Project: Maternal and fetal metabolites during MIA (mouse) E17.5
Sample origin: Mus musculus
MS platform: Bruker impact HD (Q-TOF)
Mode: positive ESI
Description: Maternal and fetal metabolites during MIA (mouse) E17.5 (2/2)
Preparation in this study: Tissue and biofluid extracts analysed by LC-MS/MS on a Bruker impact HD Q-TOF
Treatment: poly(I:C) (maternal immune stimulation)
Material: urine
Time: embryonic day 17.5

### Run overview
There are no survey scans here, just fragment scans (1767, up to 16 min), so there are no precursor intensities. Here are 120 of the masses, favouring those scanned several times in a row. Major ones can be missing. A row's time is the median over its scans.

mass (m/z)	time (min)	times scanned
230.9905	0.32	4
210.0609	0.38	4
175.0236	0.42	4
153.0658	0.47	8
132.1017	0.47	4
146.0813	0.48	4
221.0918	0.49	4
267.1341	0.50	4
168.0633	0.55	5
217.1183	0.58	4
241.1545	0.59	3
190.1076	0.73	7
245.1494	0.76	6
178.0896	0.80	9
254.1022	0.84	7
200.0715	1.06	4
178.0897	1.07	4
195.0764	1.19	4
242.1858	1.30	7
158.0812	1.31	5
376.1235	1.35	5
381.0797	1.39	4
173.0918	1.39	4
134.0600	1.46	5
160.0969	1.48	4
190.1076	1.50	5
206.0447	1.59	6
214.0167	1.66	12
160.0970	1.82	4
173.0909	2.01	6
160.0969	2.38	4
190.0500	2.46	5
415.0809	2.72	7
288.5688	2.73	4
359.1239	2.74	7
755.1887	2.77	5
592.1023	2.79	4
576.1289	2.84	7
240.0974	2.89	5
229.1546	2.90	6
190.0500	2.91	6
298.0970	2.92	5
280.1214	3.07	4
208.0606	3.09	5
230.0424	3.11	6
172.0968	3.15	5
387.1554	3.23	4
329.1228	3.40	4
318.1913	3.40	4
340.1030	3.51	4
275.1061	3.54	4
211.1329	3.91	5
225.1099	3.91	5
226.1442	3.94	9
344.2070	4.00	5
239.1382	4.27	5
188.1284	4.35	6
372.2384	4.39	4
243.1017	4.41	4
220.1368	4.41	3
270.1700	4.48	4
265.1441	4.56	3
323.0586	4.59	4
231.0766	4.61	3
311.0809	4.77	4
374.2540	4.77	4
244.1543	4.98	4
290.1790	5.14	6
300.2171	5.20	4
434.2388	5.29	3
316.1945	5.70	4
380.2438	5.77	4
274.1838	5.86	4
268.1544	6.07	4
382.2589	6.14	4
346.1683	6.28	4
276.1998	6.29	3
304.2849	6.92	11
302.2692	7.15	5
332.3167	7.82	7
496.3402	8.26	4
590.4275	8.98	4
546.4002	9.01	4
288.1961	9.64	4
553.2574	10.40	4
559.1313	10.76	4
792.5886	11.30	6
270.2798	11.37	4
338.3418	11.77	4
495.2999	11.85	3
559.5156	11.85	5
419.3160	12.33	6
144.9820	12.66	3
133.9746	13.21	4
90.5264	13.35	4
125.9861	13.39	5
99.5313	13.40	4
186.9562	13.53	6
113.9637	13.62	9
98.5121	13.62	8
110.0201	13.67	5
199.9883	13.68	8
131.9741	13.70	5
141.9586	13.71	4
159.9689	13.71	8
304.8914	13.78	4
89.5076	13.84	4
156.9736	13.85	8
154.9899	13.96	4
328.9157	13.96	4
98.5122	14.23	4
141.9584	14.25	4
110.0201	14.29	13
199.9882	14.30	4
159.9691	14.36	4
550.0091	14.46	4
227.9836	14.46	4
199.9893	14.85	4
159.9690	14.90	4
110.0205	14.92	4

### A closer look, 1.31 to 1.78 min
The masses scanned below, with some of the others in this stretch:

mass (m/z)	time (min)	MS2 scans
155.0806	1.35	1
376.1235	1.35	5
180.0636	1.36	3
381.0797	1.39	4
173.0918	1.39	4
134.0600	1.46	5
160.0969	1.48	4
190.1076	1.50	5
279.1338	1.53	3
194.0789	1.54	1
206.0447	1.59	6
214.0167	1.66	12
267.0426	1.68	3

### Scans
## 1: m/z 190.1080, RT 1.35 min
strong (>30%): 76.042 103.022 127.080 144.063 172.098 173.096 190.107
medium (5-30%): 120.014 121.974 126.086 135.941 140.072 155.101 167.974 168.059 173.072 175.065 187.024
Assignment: Tentative composition C8H16NO4+.

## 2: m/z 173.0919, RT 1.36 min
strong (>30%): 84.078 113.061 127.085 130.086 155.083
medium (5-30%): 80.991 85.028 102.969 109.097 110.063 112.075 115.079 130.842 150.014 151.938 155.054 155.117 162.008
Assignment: Likely formula C7H12N2O3 ([M+H]+, ion C7H13N2O3+).

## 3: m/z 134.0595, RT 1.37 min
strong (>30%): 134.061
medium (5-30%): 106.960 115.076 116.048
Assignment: Ion formula C8H8NO+; adduct and structure open. This scan alone may not settle the call.

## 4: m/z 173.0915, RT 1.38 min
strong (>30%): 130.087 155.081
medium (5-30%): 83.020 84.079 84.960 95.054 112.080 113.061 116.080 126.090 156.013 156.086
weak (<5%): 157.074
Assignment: Likely formula C7H12N2O3 ([M+H]+, ion C7H13N2O3+). Estimated probability 0.86.
Peak formulas, by exact mass:
  84.079 C5H10N+ loss of C2H3NO3
  130.087 C6H12NO2+ loss of HNCO
  155.081 C7H11N2O2+ loss of H2O

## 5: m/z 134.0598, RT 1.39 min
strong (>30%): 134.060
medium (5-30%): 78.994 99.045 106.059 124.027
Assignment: Tentative composition C8H8NO+.

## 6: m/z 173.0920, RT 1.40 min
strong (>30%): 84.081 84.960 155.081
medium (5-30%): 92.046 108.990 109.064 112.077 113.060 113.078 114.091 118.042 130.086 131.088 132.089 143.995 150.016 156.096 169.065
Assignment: Likely formula C7H12N2O3 ([M+H]+, ion C7H13N2O3+). Estimated probability 0.86.
Peak formulas, by exact mass:
  84.081 C5H10N+ loss of C2H3NO3
  113.060 C6H9O2+ loss of CH4N2O
  114.091 C6H12NO+ loss of CHNO2
  130.086 C6H12NO2+ loss of HNCO
  155.081 C7H11N2O2+ loss of H2O
Candidates for C7H12N2O3 [M+H]+, with the chance of each:
  0.06 5-[(2R,3S)-3-hydroxybutan-2-yl]imidazolidine-2,4-dione, CC(O)C(C)C1NC(=O)NC1=O
  0.06 5-(4-hydroxybutyl)hydantoin, O=C1NC(=O)C(CCCCO)N1
  0.88 other

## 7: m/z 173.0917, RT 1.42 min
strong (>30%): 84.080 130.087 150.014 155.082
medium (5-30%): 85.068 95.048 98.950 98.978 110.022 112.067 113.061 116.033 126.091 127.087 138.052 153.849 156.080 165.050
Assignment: Likely formula C7H12N2O3 ([M+H]+, ion C7H13N2O3+). Estimated probability 0.97.
Peak formulas, by exact mass:
  84.080 C5H10N+ loss of C2H3NO3
  95.048 C6H7O+ loss of CH6N2O2
  110.022 C5H4NO2+
  113.061 C6H9O2+ loss of CH4N2O
  127.087 C6H11N2O+ loss of CH2O2
  130.087 C6H12NO2+ loss of HNCO
  155.082 C7H11N2O2+ loss of H2O

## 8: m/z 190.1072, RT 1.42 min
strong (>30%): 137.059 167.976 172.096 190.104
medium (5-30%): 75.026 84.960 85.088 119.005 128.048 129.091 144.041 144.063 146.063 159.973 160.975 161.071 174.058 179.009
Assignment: Ion formula C8H16NO4+; adduct and structure open. Estimated probability 0.91.
Peak formulas, by exact mass:
  129.091 C7H13O2+ loss of CH3NO2
  137.059 C8H9O2+ loss of 2 H2O + NH3
  172.096 C8H14NO3+ loss of H2O

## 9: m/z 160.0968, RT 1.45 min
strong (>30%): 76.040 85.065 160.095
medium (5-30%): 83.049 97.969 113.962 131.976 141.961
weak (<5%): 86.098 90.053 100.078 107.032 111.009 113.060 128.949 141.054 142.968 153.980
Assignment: Likely formula C7H13NO3 ([M+H]+, ion C7H14NO3+). Estimated probability 0.97. Likely class: Carboxylic acids and derivatives.
Peak formulas, by exact mass:
  76.040 C2H6NO2+ loss of C5H8O
  83.049 C5H7O+ loss of C2H7NO2
  85.065 C5H9O+ loss of C2H5NO2
  113.060 C6H9O2+ loss of CH5NO
  160.095 precursor
Candidates for C7H13NO3 [M+H]+, with the chance of each:
  0.07 Gly-C5:0, CCCCC(=O)NCC(=O)O
  0.07 Isovalerylglycine, CC(C)CC(=O)NCC(=O)O
  0.86 other

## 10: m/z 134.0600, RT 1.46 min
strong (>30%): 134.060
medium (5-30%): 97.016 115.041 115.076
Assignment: Ion formula C8H8NO+; adduct and structure open. This scan alone may not settle the call.

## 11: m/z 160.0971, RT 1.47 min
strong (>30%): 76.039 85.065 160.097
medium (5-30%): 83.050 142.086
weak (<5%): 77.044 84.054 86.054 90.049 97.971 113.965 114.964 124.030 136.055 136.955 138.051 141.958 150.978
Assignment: Likely formula C7H13NO3 ([M+H]+, ion C7H14NO3+). Estimated probability 0.79.
Peak formulas, by exact mass:
  76.039 C2H6NO2+ loss of C5H8O
  83.050 C5H7O+ loss of C2H7NO2
  85.065 C5H9O+ loss of C2H5NO2
  142.086 C7H12NO2+ loss of H2O
  160.097 precursor

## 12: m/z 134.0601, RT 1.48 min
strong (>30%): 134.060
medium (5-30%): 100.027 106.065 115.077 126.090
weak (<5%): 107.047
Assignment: Likely formula C8H7NO ([M+H]+, ion C8H8NO+).

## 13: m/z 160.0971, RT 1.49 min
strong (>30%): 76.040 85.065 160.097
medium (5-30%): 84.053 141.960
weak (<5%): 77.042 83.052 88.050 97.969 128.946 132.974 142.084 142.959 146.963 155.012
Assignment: Likely formula C7H13NO3 ([M+H]+, ion C7H14NO3+). Estimated probability 0.93. Likely class: Carboxylic acids and derivatives. This scan alone may not settle the call.
Peak formulas, by exact mass:
  76.040 C2H6NO2+ loss of C5H8O
  85.065 C5H9O+ loss of C2H5NO2
  160.097 precursor
Candidates for C7H13NO3 [M+H]+, with the chance of each:
  0.06 Gly-C5:0, CCCCC(=O)NCC(=O)O
  0.06 Isovalerylglycine, CC(C)CC(=O)NCC(=O)O
  0.88 other

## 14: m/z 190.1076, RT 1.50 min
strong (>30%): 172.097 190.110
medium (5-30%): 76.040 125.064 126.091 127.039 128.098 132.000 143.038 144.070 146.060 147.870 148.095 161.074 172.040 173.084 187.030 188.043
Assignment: Mass differences fit H2O to 172.097, CH2O2 + H2O to 126.091. Formula candidates: C8H16NO4+ 0.84. Top candidate: [M+H]+ of C8H15NO4. Under C8H16NO4+: fragment formulas: 172.097 C8H14NO3+, 127.039 C6H7O3+, 126.091 C7H12NO+, 76.040 C2H6NO2+.

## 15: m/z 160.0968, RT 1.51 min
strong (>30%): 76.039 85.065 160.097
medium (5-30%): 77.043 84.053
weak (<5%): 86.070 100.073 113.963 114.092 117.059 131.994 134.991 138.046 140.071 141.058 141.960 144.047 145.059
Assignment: Likely formula C7H13NO3 ([M+H]+, ion C7H14NO3+). Estimated probability 0.96. Likely class: Carboxylic acids and derivatives.
Peak formulas, by exact mass:
  76.039 C2H6NO2+ loss of C5H8O
  85.065 C5H9O+ loss of C2H5NO2
  114.092 C6H12NO+ loss of CH2O2
  160.097 precursor
Candidates for C7H13NO3 [M+H]+, with the chance of each:
  0.07 Gly-C5:0, CCCCC(=O)NCC(=O)O
  0.07 Isovalerylglycine, CC(C)CC(=O)NCC(=O)O
  0.86 other

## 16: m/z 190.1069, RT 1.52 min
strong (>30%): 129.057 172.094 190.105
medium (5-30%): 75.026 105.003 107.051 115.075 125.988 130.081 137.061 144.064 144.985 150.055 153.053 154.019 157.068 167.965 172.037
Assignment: Mass differences fit C2H6O to 144.064, C2H5NO2 to 115.075.

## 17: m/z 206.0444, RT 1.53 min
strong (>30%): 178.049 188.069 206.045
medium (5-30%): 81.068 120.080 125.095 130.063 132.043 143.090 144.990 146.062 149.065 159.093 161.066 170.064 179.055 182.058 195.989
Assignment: Ion formula C10H8NO4+; adduct and structure open.

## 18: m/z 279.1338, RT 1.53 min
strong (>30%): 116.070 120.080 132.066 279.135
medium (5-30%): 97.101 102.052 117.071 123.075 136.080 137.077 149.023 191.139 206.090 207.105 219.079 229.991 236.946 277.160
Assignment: Small ions: 116.070 C5H10NO2+, 97.101 C7H13+. Formula candidates: C14H19N2O4+ 0.17.

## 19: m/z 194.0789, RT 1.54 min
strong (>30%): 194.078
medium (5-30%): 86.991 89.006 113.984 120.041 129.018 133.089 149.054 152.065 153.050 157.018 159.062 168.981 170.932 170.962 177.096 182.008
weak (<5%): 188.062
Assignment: Tentative composition C8H13NNaO3+. This ion alone may not settle the call.

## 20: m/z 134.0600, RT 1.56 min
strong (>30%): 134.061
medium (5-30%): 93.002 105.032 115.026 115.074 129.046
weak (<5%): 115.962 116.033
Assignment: Ion formula C8H8NO+; adduct and structure open. This scan alone may not settle the call.

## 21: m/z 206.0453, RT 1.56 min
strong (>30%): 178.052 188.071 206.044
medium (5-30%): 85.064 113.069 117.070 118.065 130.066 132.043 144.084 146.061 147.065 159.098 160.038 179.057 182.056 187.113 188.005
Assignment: Tentative composition C10H8NO4+. This scan alone may not settle the call.

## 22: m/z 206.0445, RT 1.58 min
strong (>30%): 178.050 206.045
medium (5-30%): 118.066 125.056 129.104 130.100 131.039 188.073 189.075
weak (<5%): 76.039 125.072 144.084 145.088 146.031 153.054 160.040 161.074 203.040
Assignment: Ion formula C10H8NO4+; adduct and structure open.

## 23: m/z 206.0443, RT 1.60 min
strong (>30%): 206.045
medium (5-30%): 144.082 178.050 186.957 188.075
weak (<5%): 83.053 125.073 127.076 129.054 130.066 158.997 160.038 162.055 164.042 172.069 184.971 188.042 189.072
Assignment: Likely formula C10H7NO4 ([M+H]+, ion C10H8NO4+).

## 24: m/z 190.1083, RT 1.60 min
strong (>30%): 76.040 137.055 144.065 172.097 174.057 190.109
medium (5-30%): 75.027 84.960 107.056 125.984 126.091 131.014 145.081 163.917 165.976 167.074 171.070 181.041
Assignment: Tentative composition C8H16NO4+.

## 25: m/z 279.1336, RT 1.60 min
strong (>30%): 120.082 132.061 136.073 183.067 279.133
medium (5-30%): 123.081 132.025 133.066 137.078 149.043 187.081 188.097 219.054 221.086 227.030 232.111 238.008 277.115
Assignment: Tentative composition C14H19N2O4+. This scan alone may not settle the call.

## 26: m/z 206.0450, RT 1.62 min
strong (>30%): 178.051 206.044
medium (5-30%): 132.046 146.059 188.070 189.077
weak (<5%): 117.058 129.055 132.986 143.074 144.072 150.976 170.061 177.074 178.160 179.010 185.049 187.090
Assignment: Likely formula C10H7NO4 ([M+H]+, ion C10H8NO4+).

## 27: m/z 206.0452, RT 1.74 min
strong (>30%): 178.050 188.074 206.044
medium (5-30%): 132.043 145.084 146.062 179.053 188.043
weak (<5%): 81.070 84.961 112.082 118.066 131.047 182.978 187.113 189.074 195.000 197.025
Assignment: Likely xanthurenic acid, O=C(O)c1cc(O)c2cccc(O)c2n1 (C10H7NO4, [M+H]+).

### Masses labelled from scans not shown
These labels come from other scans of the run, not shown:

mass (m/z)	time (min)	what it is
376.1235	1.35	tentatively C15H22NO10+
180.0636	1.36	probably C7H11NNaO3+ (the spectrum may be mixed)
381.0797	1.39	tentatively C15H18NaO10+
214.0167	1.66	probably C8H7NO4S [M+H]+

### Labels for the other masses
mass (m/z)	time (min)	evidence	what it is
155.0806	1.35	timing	probably [M+H-H2O]+ of the molecule that gives 173.0918 (C7H12N2O3)
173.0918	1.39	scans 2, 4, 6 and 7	probably C7H12N2O3 [M+H]+
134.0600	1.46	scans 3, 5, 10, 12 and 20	probably C8H7NO [M+H]+
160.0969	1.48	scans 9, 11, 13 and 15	probably C7H13NO3 [M+H]+
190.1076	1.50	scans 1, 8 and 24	tentatively C8H16NO4+
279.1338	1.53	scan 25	tentatively C14H19N2O4+
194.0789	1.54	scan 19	tentatively C8H13NNaO3+
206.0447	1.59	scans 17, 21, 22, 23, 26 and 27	likely xanthurenic acid, C10H7NO4 [M+H]+
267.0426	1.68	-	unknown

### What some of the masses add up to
- At 1.39 min, 2 masses probably come from one molecule, C7H12N2O3: 173.0918 [M+H]+ and 155.0806 [M+H-H2O]+.